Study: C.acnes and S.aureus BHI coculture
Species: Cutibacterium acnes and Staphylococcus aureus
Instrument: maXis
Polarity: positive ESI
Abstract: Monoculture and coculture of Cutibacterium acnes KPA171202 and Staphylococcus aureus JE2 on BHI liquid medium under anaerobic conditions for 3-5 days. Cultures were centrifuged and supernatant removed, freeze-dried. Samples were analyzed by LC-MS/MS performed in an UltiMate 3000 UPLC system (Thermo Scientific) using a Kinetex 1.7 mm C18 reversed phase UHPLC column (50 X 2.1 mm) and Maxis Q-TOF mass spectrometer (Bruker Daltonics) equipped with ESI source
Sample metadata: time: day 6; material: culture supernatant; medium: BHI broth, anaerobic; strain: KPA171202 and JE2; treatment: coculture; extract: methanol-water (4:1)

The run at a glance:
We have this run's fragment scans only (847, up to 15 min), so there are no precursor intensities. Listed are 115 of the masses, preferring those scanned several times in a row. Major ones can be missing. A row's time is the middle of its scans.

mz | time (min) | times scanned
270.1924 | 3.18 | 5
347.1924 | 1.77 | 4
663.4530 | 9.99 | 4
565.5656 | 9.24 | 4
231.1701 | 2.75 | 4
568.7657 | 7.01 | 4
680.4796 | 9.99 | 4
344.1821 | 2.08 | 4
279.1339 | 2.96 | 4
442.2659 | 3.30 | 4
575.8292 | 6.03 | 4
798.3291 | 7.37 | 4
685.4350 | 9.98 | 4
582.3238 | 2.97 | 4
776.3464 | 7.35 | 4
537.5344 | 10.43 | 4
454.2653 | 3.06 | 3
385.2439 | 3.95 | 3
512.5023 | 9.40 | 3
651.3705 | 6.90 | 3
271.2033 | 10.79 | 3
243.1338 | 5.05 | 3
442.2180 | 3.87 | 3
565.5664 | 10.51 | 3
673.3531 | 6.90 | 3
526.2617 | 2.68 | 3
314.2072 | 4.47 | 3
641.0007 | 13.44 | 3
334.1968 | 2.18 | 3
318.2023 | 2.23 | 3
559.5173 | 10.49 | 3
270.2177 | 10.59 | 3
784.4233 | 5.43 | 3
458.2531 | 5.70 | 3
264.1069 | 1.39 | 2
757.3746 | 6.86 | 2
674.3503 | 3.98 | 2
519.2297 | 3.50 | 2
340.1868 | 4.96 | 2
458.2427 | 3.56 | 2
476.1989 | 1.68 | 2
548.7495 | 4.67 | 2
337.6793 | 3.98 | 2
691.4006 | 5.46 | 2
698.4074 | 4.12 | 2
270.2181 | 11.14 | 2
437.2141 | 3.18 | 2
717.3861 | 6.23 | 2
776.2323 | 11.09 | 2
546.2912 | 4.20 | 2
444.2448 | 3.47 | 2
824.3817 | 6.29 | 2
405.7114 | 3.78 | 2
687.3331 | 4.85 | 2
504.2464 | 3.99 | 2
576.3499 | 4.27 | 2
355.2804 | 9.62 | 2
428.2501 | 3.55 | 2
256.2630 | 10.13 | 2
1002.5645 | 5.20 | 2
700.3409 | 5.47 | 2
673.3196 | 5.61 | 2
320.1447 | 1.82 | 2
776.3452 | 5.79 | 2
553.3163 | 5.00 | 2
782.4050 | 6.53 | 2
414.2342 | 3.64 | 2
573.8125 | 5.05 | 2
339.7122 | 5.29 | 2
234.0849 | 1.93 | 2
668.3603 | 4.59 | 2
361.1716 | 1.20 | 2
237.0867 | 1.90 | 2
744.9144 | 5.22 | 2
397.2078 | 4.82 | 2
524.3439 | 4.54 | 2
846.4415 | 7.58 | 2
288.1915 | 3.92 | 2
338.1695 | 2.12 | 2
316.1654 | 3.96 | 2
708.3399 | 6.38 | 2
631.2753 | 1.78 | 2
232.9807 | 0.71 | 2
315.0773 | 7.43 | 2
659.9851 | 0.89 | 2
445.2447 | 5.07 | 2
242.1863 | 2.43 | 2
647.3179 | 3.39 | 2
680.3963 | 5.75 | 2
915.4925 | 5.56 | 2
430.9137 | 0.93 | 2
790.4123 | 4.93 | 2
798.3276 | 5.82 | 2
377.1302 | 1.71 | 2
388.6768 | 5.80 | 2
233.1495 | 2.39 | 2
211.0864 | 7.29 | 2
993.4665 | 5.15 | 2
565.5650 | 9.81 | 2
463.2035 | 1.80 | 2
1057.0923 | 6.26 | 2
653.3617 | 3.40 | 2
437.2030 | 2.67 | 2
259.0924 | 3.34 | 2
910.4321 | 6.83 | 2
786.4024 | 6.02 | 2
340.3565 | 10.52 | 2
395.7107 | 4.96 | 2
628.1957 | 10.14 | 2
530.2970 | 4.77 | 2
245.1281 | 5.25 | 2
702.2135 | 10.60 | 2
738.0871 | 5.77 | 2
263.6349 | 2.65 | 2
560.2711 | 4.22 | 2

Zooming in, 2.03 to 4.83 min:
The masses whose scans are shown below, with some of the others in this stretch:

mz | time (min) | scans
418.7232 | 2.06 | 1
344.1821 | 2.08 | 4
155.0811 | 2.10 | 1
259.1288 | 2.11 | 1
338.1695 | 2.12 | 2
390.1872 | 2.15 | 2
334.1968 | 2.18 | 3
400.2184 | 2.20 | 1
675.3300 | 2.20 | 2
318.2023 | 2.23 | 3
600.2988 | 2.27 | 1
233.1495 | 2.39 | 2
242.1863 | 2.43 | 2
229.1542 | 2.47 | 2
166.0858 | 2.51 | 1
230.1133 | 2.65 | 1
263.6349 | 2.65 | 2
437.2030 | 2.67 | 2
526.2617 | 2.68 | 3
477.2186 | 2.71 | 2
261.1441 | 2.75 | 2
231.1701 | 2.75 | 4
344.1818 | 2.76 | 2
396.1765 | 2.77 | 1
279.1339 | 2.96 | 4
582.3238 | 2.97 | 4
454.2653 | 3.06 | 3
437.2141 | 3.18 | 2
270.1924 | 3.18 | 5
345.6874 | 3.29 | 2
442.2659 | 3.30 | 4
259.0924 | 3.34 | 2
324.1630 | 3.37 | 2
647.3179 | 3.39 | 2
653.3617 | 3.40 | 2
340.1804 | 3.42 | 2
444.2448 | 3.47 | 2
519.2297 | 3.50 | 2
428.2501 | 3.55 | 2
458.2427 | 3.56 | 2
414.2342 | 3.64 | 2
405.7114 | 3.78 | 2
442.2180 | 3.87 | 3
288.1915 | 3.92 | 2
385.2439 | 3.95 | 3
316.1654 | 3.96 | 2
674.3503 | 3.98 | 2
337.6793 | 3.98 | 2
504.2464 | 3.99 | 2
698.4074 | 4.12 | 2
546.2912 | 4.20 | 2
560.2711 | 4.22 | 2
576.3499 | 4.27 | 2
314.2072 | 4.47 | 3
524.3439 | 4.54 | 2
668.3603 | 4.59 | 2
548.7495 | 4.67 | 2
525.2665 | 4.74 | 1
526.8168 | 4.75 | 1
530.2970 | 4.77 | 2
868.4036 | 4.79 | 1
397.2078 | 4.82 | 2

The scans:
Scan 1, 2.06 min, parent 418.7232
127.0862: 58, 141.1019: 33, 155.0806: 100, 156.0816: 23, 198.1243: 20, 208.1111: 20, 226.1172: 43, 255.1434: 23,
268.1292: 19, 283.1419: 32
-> By mass alone: 155.0806 C7H11N2O2+, 141.1019 C7H13N2O+, 127.0862 C6H11N2O+. Formula: undetermined. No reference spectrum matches.

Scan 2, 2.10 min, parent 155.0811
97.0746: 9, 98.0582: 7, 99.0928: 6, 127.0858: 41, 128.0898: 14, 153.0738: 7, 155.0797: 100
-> [M+H]+ of C7H10N2O2; a weak lead is Cyclo-prolylglycine, O=C1NCC(=O)N2CCCC12 or something close to it. Estimated probability 0.63. Likely class: Carboxylic acids and derivatives. This scan alone may not settle the call.
Assigned peaks:
  m/z 97.0746 C5H9N2+ loss of C2H2O2
  m/z 127.0858 C6H11N2O+ loss of CO

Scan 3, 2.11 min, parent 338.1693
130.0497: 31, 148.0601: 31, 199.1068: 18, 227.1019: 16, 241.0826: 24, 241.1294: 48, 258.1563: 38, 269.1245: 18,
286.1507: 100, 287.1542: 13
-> By mass alone: 130.0497 C5H8NO3+. Formula: undetermined. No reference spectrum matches.

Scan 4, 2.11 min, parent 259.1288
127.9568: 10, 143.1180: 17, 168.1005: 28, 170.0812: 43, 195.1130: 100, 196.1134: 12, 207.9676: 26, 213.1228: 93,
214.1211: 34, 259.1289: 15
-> Best ion formula, uncertain: C11H19N2O5+. Estimated probability 0.61.
Assigned peaks:
  m/z 143.1180 C7H15N2O+
  m/z 168.1005 C9H14NO2+ loss of C2H5NO3
  m/z 170.0812 C8H12NO3+ loss of C3H7NO2
  m/z 213.1228 C10H17N2O3+ loss of CH2O2
  m/z 259.1289 C11H19N2O5+ precursor

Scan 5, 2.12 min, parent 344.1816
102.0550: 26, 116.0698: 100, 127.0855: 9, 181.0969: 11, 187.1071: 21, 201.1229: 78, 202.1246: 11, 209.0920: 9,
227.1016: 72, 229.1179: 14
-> Best ion formula, uncertain: C15H26N3O6+. Estimated probability 0.87.
Assigned peaks:
  m/z 102.0550 C4H8NO2+
  m/z 116.0698 C5H10NO2+
  m/z 127.0855 C6H11N2O+
  m/z 181.0969 C9H13N2O2+
  m/z 187.1071 C8H15N2O3+
  m/z 201.1229 C9H17N2O3+
  m/z 209.0920 C10H13N2O3+
  m/z 227.1016 C10H15N2O4+
  m/z 229.1179 C10H17N2O4+

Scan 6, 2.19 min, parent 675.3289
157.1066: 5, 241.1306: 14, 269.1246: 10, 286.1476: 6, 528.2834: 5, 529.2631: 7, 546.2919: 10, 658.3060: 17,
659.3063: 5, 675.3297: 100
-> Likely formula C27H46N8O12 ([M+H]+, ion C27H47N8O12+). Estimated probability 0.84.
Possible structures for C27H46N8O12 [M+H]+ (probability):
  16% CC(C)CC(NC(=O)C(CCC(=O)O)NC(=O)C(N)CCCN=C(N)N)C(=O)NC(CCC(=O)O)C(=O)NC(CCC(=O)O)C(=O)O
  5% CCC(C)C(NC(=O)C(CCC(=O)O)NC(=O)C(N)CCCNC(=N)N)C(=O)NC(CCC(=O)O)C(=O)NC(CCC(=O)O)C(=O)O (in silico)
  79% other
Assigned peaks:
  m/z 269.1246 C12H13N8+
  m/z 286.1476 C10H24NO8+
  m/z 659.3063 C27H45N7O12+•
  m/z 675.3297 C27H47N8O12+ precursor

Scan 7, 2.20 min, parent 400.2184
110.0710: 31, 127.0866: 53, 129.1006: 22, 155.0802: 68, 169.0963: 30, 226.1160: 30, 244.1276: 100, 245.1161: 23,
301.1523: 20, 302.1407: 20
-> Best ion formula, uncertain: C17H30N5O6+. Estimated probability 0.65.
Possible structures for C17H29N5O6 [M+H]+ (probability):
  17% CC(NC(=O)C1CCCN1C(=O)CNC(=O)C(N)C(C)C)C(=O)NCC(=O)O (in silico)
  83% other
Assigned peaks:
  m/z 110.0710 C5H8N3+
  m/z 127.0866 C6H11N2O+
  m/z 155.0802 C7H11N2O2+
  m/z 169.0963 C8H13N2O2+
  m/z 244.1276 C10H18N3O4+
  m/z 301.1523 C15H19N5O2+•

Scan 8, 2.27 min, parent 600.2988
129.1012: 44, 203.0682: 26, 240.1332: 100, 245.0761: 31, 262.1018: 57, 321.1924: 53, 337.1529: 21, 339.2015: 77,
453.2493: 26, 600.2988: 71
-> Likely formula C25H41N7O10 ([M+H]+, ion C25H42N7O10+). This scan alone may not settle the call. Estimated probability 0.89.
Possible structures for C25H41N7O10 [M+H]+ (probability):
  12% CC(C)C(NC(=O)C(CCCCN)NC(=O)C1CCC(=O)N1)C(=O)NC(CC(N)=O)C(=O)NC(CCC(=O)O)C(=O)O (in silico)
  88% other
Assigned peaks:
  m/z 129.1012 C6H13N2O+
  m/z 203.0682 C10H9N3O2+•
  m/z 240.1332 C11H18N3O3+
  m/z 262.1018 C9H16N3O6+
  m/z 339.2015 C16H27N4O4+
  m/z 600.2988 C25H42N7O10+ precursor

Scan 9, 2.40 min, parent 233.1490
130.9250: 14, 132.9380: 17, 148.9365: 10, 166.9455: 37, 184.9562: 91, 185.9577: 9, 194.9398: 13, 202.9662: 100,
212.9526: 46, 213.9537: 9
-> Reads as inorganic or metal-containing ion. Estimated probability 0.80.

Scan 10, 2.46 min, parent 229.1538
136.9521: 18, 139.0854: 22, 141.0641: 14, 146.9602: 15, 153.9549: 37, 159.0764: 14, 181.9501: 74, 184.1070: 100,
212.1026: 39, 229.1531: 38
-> Composition C11H21N2O3+; not identified further. Possibly formed in the source. Some main peaks are unassigned, so the spectrum may be mixed.

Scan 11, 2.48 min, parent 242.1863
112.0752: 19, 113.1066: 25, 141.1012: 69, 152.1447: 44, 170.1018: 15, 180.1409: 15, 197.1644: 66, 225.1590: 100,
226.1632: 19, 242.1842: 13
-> Mass differences fit NH3 to 225.1590, CH3NO to 197.1644. Candidate ion formulas, none certain: C12H24N3O2+ 0.89. The first would be C12H23N3O2 as [M+H]+. If C12H24N3O2+: assigned product ions: 225.1590 C12H21N2O2+, 197.1644 C11H21N2O+, 141.1012 C7H13N2O+, 113.1066 C6H13N2+, 112.0752 C6H10NO+. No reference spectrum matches.

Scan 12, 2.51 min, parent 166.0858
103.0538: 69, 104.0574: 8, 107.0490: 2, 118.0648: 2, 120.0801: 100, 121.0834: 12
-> [M+H]+ of C9H11NO2; probably Phenylalanine, NC(Cc1ccccc1)C(=O)O or a near isomer. Estimated probability 0.73. Likely class: Carboxylic acids and derivatives.
Possible structures for C9H11NO2 [M+H]+ (probability):
  46% Phenylalanine, NC(Cc1ccccc1)C(=O)O
  54% other
Assigned peaks:
  m/z 103.0538 C8H7+ loss of CH5NO2
  m/z 120.0801 C8H10N+ loss of CH2O2

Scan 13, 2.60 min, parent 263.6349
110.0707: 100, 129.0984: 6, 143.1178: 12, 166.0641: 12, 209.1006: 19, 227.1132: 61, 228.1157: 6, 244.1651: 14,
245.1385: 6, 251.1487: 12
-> Formula: undetermined. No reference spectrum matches.

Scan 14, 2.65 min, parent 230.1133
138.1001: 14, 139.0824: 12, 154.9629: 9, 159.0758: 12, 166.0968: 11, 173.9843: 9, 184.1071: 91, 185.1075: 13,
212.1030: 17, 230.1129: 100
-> Best ion formula, uncertain: C9H16N3O4+. This scan alone may not settle the call. Estimated probability 0.86.
Assigned peaks:
  m/z 159.0758 C6H11N2O3+ loss of C3H5NO
  m/z 166.0968 C8H12N3O+ loss of CH2O2 + H2O
  m/z 184.1071 C8H14N3O2+ loss of CH2O2
  m/z 230.1129 C9H16N3O4+ precursor

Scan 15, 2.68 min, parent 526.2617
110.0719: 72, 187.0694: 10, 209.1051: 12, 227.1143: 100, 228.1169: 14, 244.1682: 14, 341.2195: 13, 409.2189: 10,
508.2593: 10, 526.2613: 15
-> [M+H]+ of C22H35N7O8; a weak lead is CC(C)CC(NC(=O)CNC(=O)C(N)CCC(=O)O)C(=O)NC(Cc1cnc[nH]1)C(=O)NC(C)C(=O)O or something close to it. Estimated probability 0.52. Likely class: Polypeptides.
Possible structures for C22H35N7O8 [M+H]+ (probability):
  24% CC(C)CC(NC(=O)CNC(=O)C(N)CCC(=O)O)C(=O)NC(Cc1cnc[nH]1)C(=O)NC(C)C(=O)O
  3% CCC(C)C(NC(=O)CNC(=O)C(N)CCC(=O)O)C(=O)NC(Cc1cnc[nH]1)C(=O)NC(C)C(=O)O (in silico)
  73% other
Assigned peaks:
  m/z 227.1143 C11H17NO4+•
  m/z 244.1682 C16H22NO+
  m/z 526.2613 C22H36N7O8+ precursor

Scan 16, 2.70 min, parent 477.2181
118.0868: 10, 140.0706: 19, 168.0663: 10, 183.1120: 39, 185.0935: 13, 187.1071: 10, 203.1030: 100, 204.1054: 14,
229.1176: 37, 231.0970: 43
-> Likely formula C19H32N4O10 ([M+H]+, ion C19H33N4O10+). Estimated probability 0.97. Likely class: Polypeptides.
Possible structures for C19H32N4O10 [M+H]+ (probability):
  14% CC(C)C(NC(=O)C(CCC(=O)O)NC(=O)C(CCC(=O)O)NC(=O)C(N)C(C)O)C(=O)O (in silico)
  86% other
Assigned peaks:
  m/z 140.0706 C7H10NO2+
  m/z 183.1120 C9H15N2O2+
  m/z 185.0935 C11H11N3+•
  m/z 187.1071 C8H15N2O3+
  m/z 229.1176 C10H17N2O4+
  m/z 231.0970 C9H15N2O5+

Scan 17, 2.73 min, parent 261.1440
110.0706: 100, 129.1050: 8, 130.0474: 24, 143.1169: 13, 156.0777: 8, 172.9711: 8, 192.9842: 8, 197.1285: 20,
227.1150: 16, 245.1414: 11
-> Best ion formula, uncertain: C11H21N2O5+. This scan alone may not settle the call. Some main peaks are unassigned, so the spectrum may be mixed.

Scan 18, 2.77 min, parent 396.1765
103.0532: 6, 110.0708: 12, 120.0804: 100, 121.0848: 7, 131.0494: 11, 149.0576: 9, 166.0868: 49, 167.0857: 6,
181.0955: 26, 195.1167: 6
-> Likely formula C18H25N3O7 ([M+H]+, ion C18H26N3O7+). Estimated probability 0.81.
Assigned peaks:
  m/z 103.0532 C8H7+
  m/z 110.0708 C5H8N3+
  m/z 120.0804 C8H10N+
  m/z 131.0494 C9H7O+
  m/z 167.0857 C13H11+
  m/z 181.0955 C9H13N2O2+
  m/z 195.1167 C15H15+

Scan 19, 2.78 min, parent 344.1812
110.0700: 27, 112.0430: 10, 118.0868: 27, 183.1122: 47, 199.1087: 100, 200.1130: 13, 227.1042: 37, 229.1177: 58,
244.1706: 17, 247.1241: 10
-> Likely formula C15H25N3O6 ([M+H]+, ion C15H26N3O6+). Estimated probability 0.87. Likely class: Carboxylic acids and derivatives.
Assigned peaks:
  m/z 110.0700 C5H8N3+
  m/z 183.1122 C9H15N2O2+
  m/z 199.1087 C12H13N3+•
  m/z 227.1042 C13H13N3O+•
  m/z 229.1177 C10H17N2O4+

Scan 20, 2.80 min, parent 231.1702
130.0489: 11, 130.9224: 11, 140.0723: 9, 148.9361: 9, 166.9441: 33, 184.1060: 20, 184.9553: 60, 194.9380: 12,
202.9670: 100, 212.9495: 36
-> Reads as inorganic or metal-containing ion. Estimated probability 0.80.

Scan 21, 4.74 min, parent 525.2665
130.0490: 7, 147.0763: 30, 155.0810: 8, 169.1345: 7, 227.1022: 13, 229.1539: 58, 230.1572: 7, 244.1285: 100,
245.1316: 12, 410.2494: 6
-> Best ion formula, uncertain: C23H37N6O8+. Estimated probability 0.58.
Assigned peaks:
  m/z 130.0490 C5H8NO3+
  m/z 147.0763 C5H11N2O3+
  m/z 155.0810 C7H11N2O2+
  m/z 229.1539 C11H21N2O3+
  m/z 244.1285 C10H18N3O4+

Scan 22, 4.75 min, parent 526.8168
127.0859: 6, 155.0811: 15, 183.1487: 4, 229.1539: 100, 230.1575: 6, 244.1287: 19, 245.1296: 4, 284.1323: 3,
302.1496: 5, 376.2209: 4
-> By mass alone: 155.0811 C7H11N2O2+, 127.0859 C6H11N2O+. Formula: undetermined. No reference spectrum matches.

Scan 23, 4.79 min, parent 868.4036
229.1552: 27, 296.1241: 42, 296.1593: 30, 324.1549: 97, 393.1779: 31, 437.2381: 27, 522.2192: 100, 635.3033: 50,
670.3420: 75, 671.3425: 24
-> Best ion formula, uncertain: C37H58N9O15+. Estimated probability 0.79.

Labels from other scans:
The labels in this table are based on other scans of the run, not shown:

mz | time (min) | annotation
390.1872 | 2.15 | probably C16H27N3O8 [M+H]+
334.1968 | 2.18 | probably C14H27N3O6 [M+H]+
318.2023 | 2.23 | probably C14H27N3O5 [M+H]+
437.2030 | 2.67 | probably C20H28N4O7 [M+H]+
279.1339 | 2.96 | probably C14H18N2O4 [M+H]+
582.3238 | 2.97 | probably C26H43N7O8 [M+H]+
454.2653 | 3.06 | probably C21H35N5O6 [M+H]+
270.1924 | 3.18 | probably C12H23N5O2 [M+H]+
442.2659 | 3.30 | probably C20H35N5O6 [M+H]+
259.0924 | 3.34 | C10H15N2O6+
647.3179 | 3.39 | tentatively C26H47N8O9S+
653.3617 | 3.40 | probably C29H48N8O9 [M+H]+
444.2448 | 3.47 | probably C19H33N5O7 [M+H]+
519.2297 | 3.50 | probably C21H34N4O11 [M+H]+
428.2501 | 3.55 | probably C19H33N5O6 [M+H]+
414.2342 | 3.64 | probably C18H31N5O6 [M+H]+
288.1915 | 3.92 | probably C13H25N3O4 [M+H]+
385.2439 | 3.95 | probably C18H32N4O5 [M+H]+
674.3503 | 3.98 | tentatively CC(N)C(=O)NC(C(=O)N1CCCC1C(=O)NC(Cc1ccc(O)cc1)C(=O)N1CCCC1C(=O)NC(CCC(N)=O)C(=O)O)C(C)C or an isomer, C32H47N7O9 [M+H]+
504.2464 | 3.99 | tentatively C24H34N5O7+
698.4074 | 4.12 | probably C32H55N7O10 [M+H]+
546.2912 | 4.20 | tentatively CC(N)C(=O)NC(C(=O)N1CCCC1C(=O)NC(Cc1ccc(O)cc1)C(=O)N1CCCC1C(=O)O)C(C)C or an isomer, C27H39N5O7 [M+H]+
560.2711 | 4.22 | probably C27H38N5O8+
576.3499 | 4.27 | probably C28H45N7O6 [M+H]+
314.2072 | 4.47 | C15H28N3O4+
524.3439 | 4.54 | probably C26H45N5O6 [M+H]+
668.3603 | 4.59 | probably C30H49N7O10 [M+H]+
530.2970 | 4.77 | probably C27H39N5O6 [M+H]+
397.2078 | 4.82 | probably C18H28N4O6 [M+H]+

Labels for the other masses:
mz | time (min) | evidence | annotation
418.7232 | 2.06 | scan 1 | unknown
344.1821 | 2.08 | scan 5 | tentatively C15H26N3O6+
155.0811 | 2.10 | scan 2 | tentatively Cyclo-prolylglycine or an isomer, C7H10N2O2 [M+H]+
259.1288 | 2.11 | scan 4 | tentatively C11H19N2O5+
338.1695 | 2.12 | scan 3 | unknown
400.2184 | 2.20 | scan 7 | tentatively C17H30N5O6+
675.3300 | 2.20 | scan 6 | probably C27H46N8O12 [M+H]+
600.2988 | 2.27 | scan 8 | probably C25H41N7O10 [M+H]+
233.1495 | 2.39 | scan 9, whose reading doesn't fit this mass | unknown
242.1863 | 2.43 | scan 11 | unknown
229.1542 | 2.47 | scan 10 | probably C11H21N2O3+ (the spectrum may be mixed)
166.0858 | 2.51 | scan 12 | likely Phenylalanine or an isomer, C9H11NO2 [M+H]+
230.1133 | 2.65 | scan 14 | tentatively C9H16N3O4+
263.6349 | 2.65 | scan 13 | unknown
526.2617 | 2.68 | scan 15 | tentatively CC(C)CC(NC(=O)CNC(=O)C(N)CCC(=O)O)C(=O)NC(Cc1cnc[nH]1)C(=O)NC(C)C(=O)O or an isomer, C22H35N7O8 [M+H]+
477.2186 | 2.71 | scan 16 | probably C19H32N4O10 [M+H]+
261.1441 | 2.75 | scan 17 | tentatively C11H21N2O5+ (the spectrum may be mixed)
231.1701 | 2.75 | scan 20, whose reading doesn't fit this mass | unknown
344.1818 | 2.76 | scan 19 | probably C15H25N3O6 [M+H]+
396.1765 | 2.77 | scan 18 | probably C18H25N3O7 [M+H]+
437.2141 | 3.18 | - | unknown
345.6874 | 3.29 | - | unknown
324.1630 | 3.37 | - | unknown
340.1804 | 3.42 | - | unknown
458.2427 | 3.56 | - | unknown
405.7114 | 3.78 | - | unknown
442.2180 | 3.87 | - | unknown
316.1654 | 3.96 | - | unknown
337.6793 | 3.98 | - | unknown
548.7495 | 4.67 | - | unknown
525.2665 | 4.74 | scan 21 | tentatively C23H37N6O8+
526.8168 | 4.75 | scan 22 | unknown
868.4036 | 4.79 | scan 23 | tentatively C37H58N9O15+